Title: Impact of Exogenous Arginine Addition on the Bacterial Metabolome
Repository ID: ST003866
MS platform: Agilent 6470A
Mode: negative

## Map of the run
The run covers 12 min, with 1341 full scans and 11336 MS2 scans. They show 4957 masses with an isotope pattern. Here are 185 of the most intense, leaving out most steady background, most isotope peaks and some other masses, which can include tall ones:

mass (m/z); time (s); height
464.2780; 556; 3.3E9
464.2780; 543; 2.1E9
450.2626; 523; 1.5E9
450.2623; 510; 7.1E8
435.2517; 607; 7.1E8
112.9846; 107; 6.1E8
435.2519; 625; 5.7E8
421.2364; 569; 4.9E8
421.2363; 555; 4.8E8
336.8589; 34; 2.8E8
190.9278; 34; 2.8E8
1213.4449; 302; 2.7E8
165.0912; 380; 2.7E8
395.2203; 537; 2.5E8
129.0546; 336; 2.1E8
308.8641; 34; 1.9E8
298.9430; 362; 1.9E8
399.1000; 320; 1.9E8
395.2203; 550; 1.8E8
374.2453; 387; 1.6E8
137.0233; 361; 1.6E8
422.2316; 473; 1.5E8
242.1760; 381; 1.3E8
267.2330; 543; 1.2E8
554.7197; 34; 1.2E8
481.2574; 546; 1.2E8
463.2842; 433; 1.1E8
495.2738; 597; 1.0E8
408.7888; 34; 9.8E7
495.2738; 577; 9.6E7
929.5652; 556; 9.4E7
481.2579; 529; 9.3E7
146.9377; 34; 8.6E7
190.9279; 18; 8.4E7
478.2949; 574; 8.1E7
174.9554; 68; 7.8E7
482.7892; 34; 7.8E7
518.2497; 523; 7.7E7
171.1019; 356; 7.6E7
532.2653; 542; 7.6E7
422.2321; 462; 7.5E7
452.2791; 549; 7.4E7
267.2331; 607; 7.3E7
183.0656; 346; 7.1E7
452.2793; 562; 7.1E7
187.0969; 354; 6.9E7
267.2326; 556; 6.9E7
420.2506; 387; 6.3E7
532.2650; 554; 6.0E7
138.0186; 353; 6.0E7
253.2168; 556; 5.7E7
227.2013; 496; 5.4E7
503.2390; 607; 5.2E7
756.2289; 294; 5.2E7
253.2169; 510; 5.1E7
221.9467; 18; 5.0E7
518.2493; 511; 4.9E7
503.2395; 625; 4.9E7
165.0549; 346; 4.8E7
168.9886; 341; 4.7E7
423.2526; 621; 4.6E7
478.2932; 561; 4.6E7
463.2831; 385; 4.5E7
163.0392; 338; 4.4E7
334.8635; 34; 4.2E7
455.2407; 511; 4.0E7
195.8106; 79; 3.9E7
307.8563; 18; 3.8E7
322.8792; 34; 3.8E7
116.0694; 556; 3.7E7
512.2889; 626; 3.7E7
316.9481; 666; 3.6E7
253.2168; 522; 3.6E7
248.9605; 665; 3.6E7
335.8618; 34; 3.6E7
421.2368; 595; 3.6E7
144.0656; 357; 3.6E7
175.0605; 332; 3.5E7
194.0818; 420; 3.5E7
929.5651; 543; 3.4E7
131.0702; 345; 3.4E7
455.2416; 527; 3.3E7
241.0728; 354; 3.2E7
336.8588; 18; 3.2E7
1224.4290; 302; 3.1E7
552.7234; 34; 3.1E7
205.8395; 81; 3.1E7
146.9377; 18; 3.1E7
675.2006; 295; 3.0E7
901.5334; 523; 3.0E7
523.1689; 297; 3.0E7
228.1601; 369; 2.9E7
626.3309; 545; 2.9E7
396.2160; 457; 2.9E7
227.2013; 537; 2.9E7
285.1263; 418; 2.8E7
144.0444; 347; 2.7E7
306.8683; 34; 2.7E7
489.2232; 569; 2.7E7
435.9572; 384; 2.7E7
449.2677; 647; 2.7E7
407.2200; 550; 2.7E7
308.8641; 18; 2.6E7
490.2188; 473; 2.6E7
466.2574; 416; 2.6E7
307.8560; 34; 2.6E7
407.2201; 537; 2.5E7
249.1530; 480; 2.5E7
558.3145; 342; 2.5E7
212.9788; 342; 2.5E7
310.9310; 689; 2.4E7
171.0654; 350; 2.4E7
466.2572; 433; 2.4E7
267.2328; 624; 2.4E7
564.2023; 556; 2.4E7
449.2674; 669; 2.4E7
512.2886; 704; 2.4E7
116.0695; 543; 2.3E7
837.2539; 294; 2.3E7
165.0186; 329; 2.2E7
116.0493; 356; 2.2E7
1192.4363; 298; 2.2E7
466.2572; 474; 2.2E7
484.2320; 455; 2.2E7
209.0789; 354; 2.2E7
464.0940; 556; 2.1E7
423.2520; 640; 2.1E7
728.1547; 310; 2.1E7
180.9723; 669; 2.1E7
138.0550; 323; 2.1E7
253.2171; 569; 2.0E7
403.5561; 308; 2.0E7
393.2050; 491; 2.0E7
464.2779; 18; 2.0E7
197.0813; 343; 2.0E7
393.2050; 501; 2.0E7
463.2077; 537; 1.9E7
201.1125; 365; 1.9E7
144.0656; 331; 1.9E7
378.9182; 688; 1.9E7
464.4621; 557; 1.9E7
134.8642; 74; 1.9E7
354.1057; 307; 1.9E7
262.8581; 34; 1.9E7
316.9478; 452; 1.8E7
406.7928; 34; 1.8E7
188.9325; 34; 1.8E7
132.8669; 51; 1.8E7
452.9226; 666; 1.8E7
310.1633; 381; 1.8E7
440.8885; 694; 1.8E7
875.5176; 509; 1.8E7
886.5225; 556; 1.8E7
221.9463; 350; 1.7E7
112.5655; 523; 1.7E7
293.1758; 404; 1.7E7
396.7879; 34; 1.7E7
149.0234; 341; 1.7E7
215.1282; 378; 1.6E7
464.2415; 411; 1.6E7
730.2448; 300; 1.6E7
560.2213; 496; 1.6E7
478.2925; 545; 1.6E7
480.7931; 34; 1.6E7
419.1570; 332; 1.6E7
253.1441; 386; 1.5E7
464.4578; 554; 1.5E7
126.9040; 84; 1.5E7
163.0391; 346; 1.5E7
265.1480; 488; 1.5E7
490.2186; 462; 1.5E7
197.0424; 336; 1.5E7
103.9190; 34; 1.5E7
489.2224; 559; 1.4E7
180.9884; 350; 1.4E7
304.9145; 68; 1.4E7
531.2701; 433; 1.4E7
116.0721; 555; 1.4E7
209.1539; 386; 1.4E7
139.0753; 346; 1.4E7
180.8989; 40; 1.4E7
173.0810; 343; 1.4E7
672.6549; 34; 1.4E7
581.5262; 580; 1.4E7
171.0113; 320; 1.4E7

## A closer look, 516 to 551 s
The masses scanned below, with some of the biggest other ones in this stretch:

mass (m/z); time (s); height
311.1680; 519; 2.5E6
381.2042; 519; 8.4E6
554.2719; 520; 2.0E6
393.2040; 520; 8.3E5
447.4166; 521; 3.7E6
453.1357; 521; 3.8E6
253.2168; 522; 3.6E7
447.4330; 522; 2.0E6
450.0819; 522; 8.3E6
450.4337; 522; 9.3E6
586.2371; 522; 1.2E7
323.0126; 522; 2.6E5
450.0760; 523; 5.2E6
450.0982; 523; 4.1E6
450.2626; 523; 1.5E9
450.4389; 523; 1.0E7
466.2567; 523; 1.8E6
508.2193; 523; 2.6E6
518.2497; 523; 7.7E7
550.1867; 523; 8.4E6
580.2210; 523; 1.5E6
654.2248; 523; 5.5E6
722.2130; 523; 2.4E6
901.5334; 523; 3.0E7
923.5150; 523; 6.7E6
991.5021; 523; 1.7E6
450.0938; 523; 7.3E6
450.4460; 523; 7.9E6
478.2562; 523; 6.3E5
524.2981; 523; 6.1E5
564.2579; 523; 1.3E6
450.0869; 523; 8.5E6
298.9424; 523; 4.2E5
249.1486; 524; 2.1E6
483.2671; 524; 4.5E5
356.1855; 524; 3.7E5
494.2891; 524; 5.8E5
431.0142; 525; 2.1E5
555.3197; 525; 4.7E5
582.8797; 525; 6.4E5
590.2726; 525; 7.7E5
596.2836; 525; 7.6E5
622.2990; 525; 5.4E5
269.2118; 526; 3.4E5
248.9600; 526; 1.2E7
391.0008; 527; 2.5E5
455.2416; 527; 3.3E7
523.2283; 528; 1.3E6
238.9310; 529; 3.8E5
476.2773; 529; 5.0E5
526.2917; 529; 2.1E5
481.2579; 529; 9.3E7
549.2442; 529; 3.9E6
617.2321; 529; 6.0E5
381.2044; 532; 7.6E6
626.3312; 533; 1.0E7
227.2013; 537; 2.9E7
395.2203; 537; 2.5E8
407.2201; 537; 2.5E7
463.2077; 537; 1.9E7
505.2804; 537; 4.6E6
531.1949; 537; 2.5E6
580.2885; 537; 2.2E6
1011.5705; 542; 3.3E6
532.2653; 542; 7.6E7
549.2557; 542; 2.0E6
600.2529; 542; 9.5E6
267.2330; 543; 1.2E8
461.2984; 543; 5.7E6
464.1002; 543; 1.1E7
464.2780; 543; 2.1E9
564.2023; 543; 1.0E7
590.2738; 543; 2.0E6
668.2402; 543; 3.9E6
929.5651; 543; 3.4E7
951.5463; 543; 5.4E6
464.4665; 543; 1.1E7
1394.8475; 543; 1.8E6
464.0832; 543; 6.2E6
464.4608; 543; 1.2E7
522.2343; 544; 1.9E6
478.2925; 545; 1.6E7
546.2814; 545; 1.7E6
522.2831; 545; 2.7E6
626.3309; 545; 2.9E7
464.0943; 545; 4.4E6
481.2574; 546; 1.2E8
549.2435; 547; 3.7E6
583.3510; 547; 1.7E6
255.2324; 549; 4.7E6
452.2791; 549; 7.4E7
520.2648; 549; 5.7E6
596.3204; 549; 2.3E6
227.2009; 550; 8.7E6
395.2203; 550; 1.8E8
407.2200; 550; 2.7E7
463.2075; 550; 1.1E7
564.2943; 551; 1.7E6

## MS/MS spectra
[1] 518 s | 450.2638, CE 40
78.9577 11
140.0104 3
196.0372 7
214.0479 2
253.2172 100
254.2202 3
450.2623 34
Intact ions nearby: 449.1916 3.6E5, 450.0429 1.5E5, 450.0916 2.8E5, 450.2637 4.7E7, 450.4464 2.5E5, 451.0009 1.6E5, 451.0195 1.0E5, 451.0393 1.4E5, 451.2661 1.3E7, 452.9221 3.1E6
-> [M-H]- of LPE 16:1, C21H42NO7P (rule-based lipid annotation).
Peak assignments:
  m/z 78.9577 O3P-
  m/z 253.2172 C16H29O2-
  m/z 450.2623 precursor

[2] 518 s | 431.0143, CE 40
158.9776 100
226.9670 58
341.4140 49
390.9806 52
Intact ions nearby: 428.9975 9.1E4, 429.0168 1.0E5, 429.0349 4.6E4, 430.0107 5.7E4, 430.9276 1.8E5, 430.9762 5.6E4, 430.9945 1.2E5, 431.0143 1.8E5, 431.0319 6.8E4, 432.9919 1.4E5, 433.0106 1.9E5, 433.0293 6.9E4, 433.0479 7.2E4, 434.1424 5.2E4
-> Reads as inorganic or metal-containing ion. Confidence 0.65. The spectrum may be mixed.

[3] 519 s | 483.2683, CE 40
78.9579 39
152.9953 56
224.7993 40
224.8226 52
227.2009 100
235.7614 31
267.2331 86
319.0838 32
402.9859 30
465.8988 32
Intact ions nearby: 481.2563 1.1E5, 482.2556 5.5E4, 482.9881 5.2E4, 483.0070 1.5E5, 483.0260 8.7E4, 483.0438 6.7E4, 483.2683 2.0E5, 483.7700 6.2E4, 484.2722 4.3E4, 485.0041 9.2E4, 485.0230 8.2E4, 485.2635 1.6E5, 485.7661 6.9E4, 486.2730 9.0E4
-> Ion formula probably C22H42O9P-. What was isolated is the M+2 isotope of that ion. The spectrum may be mixed.

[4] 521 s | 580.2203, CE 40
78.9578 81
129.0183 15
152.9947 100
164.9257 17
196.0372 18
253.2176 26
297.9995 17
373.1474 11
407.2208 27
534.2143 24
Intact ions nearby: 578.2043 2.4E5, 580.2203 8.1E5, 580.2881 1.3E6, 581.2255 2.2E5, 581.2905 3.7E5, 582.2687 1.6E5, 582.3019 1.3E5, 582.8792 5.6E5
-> Formula candidates: C30H35N3O7P-, score 0.25. The spectrum may be mixed.

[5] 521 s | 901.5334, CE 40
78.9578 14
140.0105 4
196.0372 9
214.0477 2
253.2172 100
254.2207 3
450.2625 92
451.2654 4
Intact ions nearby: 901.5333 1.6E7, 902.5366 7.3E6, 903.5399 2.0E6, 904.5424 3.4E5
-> Elutes with scan 1, and the two masses fit one molecule, C21H42NO7P, as [M-H]- there and [2M-H]- here. That would make the ion C42H83N2O14P2-.
Peak assignments:
  m/z 78.9578 O3P-
  m/z 140.0105 C2H7NO4P-
  m/z 253.2172 C16H29O2-

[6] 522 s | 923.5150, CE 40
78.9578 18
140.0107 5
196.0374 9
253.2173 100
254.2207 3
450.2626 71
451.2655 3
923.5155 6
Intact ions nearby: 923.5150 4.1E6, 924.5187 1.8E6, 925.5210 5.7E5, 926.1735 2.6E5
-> Elutes with scan 1, and together they fit one molecule, C21H42NO7P, as [M-H]- there and [2M+Na-2H]- here. So this ion is probably C42H82N2NaO14P2-.
Peak assignments:
  m/z 78.9578 O3P-
  m/z 253.2173 C16H29O2-
  m/z 923.5155 precursor

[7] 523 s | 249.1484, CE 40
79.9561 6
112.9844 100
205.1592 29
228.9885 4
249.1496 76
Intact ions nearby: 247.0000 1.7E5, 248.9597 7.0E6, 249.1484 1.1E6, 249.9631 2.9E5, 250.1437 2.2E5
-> Ion formula C15H21O3-; adduct and structure open. A better scan would help confirm this. The spectrum may be mixed.

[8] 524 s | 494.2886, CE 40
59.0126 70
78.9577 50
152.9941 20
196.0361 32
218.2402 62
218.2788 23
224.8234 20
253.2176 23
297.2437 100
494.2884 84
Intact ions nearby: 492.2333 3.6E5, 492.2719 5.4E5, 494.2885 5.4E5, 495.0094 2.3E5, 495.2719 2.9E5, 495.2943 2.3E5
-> Tentatively the lipid PE 18:0 (C23H46NO8P, [M-H]-). Confidence 0.56.
Peak assignments:
  m/z 59.0126 C2H3O2-
  m/z 78.9577 O3P-
  m/z 152.9941 C3H6O5P-
  m/z 196.0361 C5H11NO5P-
  m/z 253.2176 C16H29O2-
  m/z 494.2884 precursor

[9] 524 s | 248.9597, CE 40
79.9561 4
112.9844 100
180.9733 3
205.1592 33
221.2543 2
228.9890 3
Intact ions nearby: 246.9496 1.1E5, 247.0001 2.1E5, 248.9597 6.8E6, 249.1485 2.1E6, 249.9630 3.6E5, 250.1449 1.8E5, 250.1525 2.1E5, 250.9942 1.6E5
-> Ion formula C10H2O6P-; adduct and structure open. May be an in-source fragment. Much of the strong signal is not assigned to this ion.

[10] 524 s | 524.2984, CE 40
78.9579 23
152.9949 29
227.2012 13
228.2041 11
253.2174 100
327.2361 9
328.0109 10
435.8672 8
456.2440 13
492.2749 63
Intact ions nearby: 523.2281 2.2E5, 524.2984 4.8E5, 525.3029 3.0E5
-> Not annotated.

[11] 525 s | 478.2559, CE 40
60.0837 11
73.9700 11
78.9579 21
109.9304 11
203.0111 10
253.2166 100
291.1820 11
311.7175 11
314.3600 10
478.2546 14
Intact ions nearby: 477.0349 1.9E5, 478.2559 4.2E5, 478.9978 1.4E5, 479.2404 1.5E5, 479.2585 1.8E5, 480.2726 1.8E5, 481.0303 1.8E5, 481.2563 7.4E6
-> Ion C22H41NO8P-, likely [M-H]- of C22H42NO8P; structure open. A better scan would help confirm this. Confidence 0.75.
Structure candidates for C22H42NO8P [M-H]-, most likely first:
  CCCCCCC=CCCCCCCCC(=O)OCCCOP(=O)(O)OCC(N)C(=O)O (0.06)
  CCCCCCC=CCCCCCCCC(=O)OCC(O)COP(=O)(O)OCCNC=O (in silico) (0.03)
  CCCCCC=CCCCCCCCC(=O)NCCOP(=O)(O)OCC(O)COC(C)=O (0.03)
  CCCCC=CCCCCCCCC(=O)NCCOP(=O)(O)OCC(O)COC(=O)CC (0.03)
  not listed (0.85)
Peak assignments:
  m/z 78.9579 O3P-
  m/z 253.2166 C16H29O2-
  m/z 478.2546 precursor

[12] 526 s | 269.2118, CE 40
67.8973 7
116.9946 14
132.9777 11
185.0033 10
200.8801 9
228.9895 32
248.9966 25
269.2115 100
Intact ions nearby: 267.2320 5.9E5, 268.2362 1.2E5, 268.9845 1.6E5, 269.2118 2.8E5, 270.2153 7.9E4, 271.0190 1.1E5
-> Ion formula probably C16H29O3-. A better scan would help confirm this.

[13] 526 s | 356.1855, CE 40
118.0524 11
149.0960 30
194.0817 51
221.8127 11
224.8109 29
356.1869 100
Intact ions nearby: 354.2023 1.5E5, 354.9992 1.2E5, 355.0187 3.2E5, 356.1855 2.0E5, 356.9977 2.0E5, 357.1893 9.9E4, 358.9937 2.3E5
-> Ion formula probably C21H26NO4-. Confidence 0.64.
Peak assignments:
  m/z 149.0960 C10H13O-
  m/z 194.0817 C10H12NO3-
  m/z 356.1869 precursor

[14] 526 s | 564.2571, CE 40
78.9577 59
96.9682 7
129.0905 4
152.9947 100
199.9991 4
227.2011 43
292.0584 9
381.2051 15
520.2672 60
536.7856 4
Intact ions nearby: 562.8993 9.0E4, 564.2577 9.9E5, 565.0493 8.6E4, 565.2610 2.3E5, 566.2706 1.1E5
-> Ion formula probably C25H43NO11P-. Confidence 0.62.
Peak assignments:
  m/z 78.9577 O3P-
  m/z 96.9682 H2O4P-
  m/z 129.0905 C7H13O2-
  m/z 152.9947 C3H6O5P-
  m/z 227.2011 C14H27O2-
  m/z 520.2672 C24H43NO9P- loss of CO2

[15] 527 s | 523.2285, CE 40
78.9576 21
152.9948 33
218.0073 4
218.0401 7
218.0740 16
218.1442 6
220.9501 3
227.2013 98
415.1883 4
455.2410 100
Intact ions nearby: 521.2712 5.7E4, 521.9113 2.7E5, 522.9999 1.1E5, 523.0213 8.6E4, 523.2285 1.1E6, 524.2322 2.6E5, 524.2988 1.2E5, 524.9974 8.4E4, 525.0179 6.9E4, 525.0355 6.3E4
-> Tentatively the lipid LPG 14:0 (C20H41O9P, [M-H+HCOONa]-). This ion alone may not settle the call. Confidence 0.70.
Peak assignments:
  m/z 78.9576 O3P-
  m/z 227.2013 C14H27O2-
  m/z 455.2410 C20H40O9P- loss of CHNaO2

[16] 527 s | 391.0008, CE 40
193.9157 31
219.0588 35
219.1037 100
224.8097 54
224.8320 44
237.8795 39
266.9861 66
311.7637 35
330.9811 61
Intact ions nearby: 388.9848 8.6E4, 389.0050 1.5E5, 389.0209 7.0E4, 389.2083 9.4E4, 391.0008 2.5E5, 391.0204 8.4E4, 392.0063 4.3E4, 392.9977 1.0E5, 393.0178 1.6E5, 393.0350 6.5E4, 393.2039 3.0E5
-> Reads as inorganic or metal-containing ion. Confidence 0.65.

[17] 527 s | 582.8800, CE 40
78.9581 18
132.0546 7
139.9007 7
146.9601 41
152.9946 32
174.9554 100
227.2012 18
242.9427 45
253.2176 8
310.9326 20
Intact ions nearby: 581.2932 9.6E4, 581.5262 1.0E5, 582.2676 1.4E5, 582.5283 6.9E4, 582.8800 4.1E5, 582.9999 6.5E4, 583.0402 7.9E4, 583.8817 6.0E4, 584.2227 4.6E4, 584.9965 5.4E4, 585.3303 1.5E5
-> Reads as inorganic or metal-containing ion. Confidence 0.80.

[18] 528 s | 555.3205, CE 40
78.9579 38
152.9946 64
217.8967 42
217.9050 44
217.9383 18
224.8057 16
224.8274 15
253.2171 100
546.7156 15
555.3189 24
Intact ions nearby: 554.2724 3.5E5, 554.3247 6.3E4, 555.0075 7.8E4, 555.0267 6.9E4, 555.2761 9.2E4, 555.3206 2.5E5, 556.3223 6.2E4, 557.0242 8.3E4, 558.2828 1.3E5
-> Ion formula probably C26H51O10S-. This ion alone may not settle the call. Much of the strong signal is not assigned to this ion.

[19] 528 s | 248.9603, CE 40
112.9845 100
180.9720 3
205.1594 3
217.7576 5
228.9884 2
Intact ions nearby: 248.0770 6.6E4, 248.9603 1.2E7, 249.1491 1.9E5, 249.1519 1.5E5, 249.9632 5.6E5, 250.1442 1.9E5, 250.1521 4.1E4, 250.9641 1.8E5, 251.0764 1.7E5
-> Ion formula C10H2O6P-; adduct and structure open. May be an in-source fragment. Much of the strong signal is not assigned to this ion.

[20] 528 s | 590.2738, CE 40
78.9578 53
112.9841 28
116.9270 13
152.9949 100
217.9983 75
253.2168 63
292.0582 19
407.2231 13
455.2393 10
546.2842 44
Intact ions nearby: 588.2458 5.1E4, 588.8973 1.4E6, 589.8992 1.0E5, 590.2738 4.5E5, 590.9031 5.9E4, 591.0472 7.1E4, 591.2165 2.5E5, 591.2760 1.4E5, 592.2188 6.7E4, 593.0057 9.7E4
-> Ion formula probably C27H45NO11P-. Confidence 0.54.
Peak assignments:
  m/z 78.9578 O3P-
  m/z 152.9949 C3H6O5P-
  m/z 253.2168 C16H29O2-
  m/z 455.2393 C20H40O9P-

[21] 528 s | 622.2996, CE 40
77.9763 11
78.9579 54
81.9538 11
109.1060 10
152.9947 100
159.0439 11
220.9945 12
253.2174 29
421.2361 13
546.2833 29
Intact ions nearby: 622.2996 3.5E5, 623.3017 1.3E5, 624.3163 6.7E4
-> Probably PS 22:2;O2, C28H50NO12P, as [M-H]-. Confidence 0.74.
Peak assignments:
  m/z 78.9579 O3P-
  m/z 152.9947 C3H6O5P-
  m/z 159.0439 C10H7O2-
  m/z 253.2174 C16H29O2-

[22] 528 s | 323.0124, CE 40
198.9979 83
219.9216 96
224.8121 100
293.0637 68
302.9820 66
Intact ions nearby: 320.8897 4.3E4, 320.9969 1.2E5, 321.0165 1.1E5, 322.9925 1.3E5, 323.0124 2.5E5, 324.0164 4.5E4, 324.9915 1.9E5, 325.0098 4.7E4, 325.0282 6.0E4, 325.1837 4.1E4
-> Reads as inorganic or metal-containing ion. Confidence 0.65.

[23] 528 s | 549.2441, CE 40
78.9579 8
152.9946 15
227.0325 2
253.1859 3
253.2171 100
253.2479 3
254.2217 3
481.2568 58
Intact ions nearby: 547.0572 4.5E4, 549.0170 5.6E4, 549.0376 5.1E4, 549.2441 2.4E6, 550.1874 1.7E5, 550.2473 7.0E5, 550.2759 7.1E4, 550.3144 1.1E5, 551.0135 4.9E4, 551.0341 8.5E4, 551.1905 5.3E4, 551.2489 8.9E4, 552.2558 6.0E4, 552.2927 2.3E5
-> Probably LPG 16:1, C22H43O9P, as [M-H+HCOONa]-. This ion alone may not settle the call. Confidence 0.81.
Peak assignments:
  m/z 78.9579 O3P-
  m/z 253.2171 C16H29O2-

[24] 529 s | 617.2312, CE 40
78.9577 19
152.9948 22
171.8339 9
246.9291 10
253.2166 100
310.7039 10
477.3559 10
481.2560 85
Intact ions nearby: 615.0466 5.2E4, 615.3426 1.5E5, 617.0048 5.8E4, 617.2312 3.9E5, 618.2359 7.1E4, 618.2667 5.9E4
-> Formula candidates: C28H43O11P2-, score 0.19.

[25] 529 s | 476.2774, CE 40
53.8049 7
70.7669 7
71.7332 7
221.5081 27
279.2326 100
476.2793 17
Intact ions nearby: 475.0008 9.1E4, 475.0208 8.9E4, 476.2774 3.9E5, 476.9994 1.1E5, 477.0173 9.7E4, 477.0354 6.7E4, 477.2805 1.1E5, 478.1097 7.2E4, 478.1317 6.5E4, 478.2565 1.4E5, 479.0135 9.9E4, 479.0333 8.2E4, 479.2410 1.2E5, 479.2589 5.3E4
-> Ion C23H43NO7P-, likely [M-H]- of C23H44NO7P; structure open. A better scan would help confirm this. Confidence 0.93.
Peak assignments:
  m/z 279.2326 C18H31O2-
  m/z 476.2793 precursor

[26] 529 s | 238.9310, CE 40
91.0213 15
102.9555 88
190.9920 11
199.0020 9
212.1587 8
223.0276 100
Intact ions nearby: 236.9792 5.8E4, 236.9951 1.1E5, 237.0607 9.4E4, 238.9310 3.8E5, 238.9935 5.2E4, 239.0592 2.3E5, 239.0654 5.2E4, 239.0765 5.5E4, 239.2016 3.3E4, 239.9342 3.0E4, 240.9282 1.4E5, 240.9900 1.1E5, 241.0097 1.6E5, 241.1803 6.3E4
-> Reads as salt cluster ion (C3H3O6ClNa3-). Confidence 0.93. The spectrum may be mixed.

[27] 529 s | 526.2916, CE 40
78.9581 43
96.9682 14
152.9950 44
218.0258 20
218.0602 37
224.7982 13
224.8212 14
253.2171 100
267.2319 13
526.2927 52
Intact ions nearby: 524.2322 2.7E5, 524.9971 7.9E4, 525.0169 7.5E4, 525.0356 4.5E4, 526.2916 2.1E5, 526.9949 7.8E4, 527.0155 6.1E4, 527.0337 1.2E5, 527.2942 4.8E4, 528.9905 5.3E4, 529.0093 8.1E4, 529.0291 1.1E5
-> Formula candidates: C27H45NO7P-, score 0.64. The first would be C27H46NO7P as [M-H]-. Assuming C27H45NO7P-: fragment formulas: 267.2319 C17H31O2-, 253.2171 C16H29O2-, 218.0602 C15H8NO-, 152.9950 C3H6O5P-, 96.9682 H2O4P-, 78.9581 O3P-. The spectrum may be mixed.

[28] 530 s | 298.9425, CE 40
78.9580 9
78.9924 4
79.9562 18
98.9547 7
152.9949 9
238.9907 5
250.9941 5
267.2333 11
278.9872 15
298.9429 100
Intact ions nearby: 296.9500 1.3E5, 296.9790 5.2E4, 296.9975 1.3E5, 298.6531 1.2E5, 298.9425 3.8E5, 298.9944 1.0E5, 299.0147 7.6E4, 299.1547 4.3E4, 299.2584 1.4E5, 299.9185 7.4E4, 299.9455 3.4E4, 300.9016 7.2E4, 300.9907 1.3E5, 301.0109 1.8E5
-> Reads as inorganic or metal-containing ion. A better scan would help confirm this. Confidence 0.78. The spectrum may be mixed.

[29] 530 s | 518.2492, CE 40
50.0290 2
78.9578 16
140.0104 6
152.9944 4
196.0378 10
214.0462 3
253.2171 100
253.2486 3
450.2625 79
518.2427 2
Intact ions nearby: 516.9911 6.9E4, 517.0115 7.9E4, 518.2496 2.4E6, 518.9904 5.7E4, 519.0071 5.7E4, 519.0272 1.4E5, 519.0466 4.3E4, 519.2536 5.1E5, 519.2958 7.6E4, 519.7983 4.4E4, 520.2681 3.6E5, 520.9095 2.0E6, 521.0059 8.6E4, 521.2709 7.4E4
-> This mass peaks at the same time as that of scan 1, and the two masses fit one molecule, C21H42NO7P, as [M-H]- there and [M-H+HCOONa]- here. Without that clue: Ion formula probably C24H41NO9P-. This ion alone may not settle the call. Confidence 0.61.
Peak assignments:
  m/z 78.9578 O3P-
  m/z 140.0104 C2H7NO4P-
  m/z 253.2171 C16H29O2-

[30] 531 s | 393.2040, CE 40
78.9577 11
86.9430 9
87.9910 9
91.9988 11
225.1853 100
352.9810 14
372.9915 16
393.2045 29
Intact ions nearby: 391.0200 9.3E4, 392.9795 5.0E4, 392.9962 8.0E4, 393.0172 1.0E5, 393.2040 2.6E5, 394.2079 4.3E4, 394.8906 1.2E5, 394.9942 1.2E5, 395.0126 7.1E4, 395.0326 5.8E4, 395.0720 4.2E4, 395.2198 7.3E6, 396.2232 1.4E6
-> Ion C18H34O7P-, likely [M-H]- of C18H35O7P; structure open. A better scan would help confirm this. Confidence 0.76.
Structure candidates for C18H35O7P [M-H]-, most likely first:
  CCCCC=CCCCCCCCC(=O)OCC(O)COP(=O)(O)OC (in silico) (0.08)
  CCCCC=CCCCCCCCC(=O)OC(CO)COP(=O)(O)OC (in silico) (0.05)
  not listed (0.87)
Peak assignments:
  m/z 78.9577 O3P-
  m/z 225.1853 C14H25O2-
  m/z 393.2045 precursor

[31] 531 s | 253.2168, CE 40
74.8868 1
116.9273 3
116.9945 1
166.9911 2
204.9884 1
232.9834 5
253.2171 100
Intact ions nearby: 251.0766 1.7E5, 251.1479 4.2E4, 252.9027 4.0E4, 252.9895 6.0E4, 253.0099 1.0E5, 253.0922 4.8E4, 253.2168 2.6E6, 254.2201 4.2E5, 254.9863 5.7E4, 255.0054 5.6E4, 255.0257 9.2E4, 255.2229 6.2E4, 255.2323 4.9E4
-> This mass peaks at the same time as that of scan 1, which has this ion among its fragments, so it may be a piece broken off in the ion source. Without that clue: Ion formula probably C16H29O2-. A better scan would help confirm this.

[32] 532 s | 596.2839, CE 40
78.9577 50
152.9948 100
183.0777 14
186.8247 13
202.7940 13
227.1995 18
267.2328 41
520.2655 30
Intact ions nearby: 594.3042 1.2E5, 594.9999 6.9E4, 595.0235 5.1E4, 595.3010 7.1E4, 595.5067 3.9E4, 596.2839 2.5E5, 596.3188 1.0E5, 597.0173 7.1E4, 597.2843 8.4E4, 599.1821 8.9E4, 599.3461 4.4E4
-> Ion formula probably C26H47NO12P-. Confidence 0.69.
Peak assignments:
  m/z 78.9577 O3P-
  m/z 152.9948 C3H6O5P-
  m/z 183.0777 C6H16O4P-
  m/z 227.1995 C14H27O2-
  m/z 267.2328 C17H31O2-
  m/z 520.2655 C24H43NO9P- loss of C2H4O3

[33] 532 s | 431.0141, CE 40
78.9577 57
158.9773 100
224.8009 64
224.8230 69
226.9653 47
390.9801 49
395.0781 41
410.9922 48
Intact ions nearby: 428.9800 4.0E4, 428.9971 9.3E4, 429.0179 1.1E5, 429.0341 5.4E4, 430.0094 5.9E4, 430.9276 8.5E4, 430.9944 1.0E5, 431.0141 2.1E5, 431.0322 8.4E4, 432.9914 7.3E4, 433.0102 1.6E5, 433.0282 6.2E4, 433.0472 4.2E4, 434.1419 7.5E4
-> Reads as inorganic or metal-containing ion. Confidence 0.65. The spectrum may be mixed.

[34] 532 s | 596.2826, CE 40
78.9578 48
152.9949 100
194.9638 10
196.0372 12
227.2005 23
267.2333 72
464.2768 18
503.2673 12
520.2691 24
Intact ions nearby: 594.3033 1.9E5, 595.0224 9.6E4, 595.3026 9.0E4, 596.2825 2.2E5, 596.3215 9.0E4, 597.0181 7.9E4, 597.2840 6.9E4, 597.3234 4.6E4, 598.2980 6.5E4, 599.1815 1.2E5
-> Ion formula probably C26H47NO12P-. Confidence 0.71.
Peak assignments:
  m/z 78.9578 O3P-
  m/z 152.9949 C3H6O5P-
  m/z 227.2005 C14H27O2-
  m/z 267.2333 C17H31O2-
  m/z 464.2768 C22H43NO7P-

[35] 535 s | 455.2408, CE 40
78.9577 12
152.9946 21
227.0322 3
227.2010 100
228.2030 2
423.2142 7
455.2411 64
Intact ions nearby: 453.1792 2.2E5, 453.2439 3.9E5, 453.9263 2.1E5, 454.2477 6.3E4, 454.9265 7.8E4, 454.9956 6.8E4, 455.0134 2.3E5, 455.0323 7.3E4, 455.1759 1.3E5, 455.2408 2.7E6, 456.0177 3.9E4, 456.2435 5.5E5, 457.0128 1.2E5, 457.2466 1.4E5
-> Comes out with scan 15, and the two masses fit one molecule, C20H41O9P, as [M-H+HCOONa]- there and [M-H]- here. Level 3: LPG 14:0 | C20H41O9P | [M-H]-.
Peak assignments:
  m/z 78.9577 O3P-
  m/z 152.9946 C3H6O5P-
  m/z 227.2010 C14H27O2-
  m/z 423.2142 C19H36O8P- loss of CH4O
  m/z 455.2411 precursor

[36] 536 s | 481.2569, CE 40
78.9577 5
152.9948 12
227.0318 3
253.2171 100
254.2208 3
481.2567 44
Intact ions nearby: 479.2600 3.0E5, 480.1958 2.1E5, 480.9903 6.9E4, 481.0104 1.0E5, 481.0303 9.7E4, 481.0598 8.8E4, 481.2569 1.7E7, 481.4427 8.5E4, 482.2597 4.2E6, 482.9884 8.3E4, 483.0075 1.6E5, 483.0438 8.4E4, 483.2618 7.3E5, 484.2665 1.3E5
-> Appears at about the same time as scan 23, and together they fit one molecule, C22H43O9P, as [M-H+HCOONa]- there and [M-H]- here. lysophosphatidylglycerol; LPG 16:1; C22H43O9P; [M-H]-. The chain is known only by its carbons and double bonds.
Peak assignments:
  m/z 78.9577 O3P-
  m/z 152.9948 C3H6O5P-
  m/z 253.2171 C16H29O2-
  m/z 481.2567 precursor

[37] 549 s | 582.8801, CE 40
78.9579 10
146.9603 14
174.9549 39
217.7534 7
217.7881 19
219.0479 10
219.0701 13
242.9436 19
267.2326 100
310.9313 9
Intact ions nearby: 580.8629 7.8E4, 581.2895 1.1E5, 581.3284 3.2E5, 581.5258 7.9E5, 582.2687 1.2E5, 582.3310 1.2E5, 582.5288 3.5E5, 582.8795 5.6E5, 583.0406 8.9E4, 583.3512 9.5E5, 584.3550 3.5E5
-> Reads as inorganic or metal-containing ion. Confidence 0.80. The spectrum may be mixed.

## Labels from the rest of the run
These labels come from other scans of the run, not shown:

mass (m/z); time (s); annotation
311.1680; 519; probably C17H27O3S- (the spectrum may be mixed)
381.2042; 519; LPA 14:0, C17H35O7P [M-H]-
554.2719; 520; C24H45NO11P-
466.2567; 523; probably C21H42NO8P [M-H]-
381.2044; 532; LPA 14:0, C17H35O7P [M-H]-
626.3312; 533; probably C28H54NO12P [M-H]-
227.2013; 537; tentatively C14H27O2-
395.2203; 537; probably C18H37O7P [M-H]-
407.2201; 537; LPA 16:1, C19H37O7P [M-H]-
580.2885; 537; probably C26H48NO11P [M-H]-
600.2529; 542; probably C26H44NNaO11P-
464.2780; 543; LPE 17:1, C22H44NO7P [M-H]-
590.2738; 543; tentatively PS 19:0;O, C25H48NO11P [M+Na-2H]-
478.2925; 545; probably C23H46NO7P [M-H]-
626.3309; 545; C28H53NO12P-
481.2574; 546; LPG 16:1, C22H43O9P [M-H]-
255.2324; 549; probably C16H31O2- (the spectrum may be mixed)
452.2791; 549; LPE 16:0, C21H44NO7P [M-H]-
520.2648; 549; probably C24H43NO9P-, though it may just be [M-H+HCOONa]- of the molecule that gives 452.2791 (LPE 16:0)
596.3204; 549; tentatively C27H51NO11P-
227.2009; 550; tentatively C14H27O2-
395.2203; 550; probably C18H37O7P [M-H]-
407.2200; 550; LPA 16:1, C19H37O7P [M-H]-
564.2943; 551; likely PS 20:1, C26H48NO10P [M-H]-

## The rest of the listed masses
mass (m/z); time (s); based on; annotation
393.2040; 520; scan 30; probably C18H35O7P [M-H]-
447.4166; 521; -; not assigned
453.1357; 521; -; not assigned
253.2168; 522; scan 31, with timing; C16H29O2-, probably an in-source fragment of the molecule that gives 450.2626 (LPE 16:1)
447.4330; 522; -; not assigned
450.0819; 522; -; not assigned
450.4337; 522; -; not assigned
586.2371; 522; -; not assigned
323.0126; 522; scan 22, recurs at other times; probably an inorganic or metal-containing ion (perhaps background, or a peak's tail)
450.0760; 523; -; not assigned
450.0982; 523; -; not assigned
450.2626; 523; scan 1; LPE 16:1, C21H42NO7P [M-H]-
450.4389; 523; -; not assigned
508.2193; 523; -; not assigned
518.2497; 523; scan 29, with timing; tentatively C24H41NO9P-, though it may just be [M-H+HCOONa]- of the molecule that gives 450.2626 (LPE 16:1)
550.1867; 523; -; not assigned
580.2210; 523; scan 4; not assigned
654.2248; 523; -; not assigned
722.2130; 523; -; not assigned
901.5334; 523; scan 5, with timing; probably [2M-H]- of the molecule that gives 450.2626 (LPE 16:1)
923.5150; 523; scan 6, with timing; probably [2M+Na-2H]- of the molecule that gives 450.2626 (LPE 16:1)
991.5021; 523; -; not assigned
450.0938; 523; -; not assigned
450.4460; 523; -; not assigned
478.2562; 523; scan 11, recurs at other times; probably C22H42NO8P [M-H]- (perhaps background, or a peak's tail)
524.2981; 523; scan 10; not assigned
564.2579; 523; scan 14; tentatively C25H43NO11P-
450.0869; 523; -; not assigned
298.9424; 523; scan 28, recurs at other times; probably an inorganic or metal-containing ion (perhaps background, or a peak's tail)
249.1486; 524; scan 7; probably C15H21O3- (the spectrum may be mixed)
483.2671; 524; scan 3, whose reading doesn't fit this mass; not assigned
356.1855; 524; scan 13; tentatively C21H26NO4-
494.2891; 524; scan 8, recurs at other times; tentatively PE 18:0, C23H46NO8P [M-H]- (perhaps background, or a peak's tail)
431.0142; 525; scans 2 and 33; probably an inorganic or metal-containing ion
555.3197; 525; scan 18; tentatively C26H51O10S- (the spectrum may be mixed)
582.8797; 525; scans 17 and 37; probably an inorganic or metal-containing ion
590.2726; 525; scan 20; tentatively C27H45NO11P-
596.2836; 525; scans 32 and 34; tentatively C26H47NO12P-
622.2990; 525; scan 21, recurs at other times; likely PS 22:2;O2, C28H50NO12P [M-H]- (perhaps background, or a peak's tail)
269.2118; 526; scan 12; tentatively C16H29O3-
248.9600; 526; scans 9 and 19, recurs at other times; probably C10H2O6P- (the spectrum may be mixed) (perhaps background, or a peak's tail)
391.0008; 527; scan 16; probably an inorganic or metal-containing ion
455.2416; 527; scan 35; LPG 14:0, C20H41O9P [M-H]-
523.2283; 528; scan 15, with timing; probably [M-H+HCOONa]- of the molecule that gives 455.2416 (LPG 14:0)
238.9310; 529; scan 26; probably a salt cluster ion
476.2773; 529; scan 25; probably C23H44NO7P [M-H]-
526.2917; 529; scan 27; not assigned
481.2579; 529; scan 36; LPG 16:1, C22H43O9P [M-H]-
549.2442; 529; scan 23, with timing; probably [M-H+HCOONa]- of the molecule that gives 481.2579 (LPG 16:1)
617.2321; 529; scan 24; not assigned
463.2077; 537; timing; probably [M-H+HCOONa]- of the molecule that gives 395.2203 (C18H37O7P)
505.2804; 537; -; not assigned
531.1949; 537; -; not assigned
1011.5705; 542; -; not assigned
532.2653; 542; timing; probably [M-H+HCOONa]- of the molecule that gives 464.2780 (LPE 17:1)
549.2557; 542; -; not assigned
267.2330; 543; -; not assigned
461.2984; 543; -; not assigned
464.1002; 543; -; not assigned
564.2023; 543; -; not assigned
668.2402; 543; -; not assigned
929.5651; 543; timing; probably [2M-H]- of the molecule that gives 464.2780 (LPE 17:1)
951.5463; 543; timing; probably [2M+Na-2H]- of the molecule that gives 464.2780 (LPE 17:1)
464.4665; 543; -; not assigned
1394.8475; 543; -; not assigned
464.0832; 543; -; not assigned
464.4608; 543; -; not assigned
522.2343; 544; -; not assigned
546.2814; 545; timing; probably [M-H+HCOONa]- of the molecule that gives 478.2925 (C23H46NO7P)
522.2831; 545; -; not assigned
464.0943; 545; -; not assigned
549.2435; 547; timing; probably [M-H+HCOONa]- of the molecule that gives 481.2574 (LPG 16:1)
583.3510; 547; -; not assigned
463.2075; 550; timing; probably [M-H+HCOONa]- of the molecule that gives 395.2203 (C18H37O7P)

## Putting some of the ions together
- At 523 s, 4 masses probably come from one molecule, LPE 16:1 (C21H42NO7P): 450.2626 [M-H]-, 901.5334 [2M-H]-, 923.5150 [2M+Na-2H]- and 253.2168 fragment.
- At 527 s, 2 masses probably come from one molecule, LPG 14:0 (C20H41O9P): 455.2416 [M-H]- and 523.2283 [M-H+HCOONa]-.
- At 529 s, 2 masses probably come from one molecule, LPG 16:1 (C22H43O9P): 481.2579 [M-H]- and 549.2442 [M-H+HCOONa]-.
- At 537 s, 2 masses probably come from one molecule, C18H37O7P: 395.2203 [M-H]- and 463.2077 [M-H+HCOONa]-.
- At 543 s, 4 masses probably come from one molecule, LPE 17:1 (C22H44NO7P): 464.2780 [M-H]-, 532.2653 [M-H+HCOONa]-, 929.5651 [2M-H]- and 951.5463 [2M+Na-2H]-.
- At 545 s, 2 masses probably come from one molecule, C23H46NO7P: 478.2925 [M-H]- and 546.2814 [M-H+HCOONa]-.
- At 546 s, 2 masses probably come from one molecule, LPG 16:1 (C22H43O9P): 481.2574 [M-H]- and 549.2435 [M-H+HCOONa]-.
- At 550 s, 2 masses probably come from one molecule, C18H37O7P: 395.2203 [M-H]- and 463.2075 [M-H+HCOONa]-.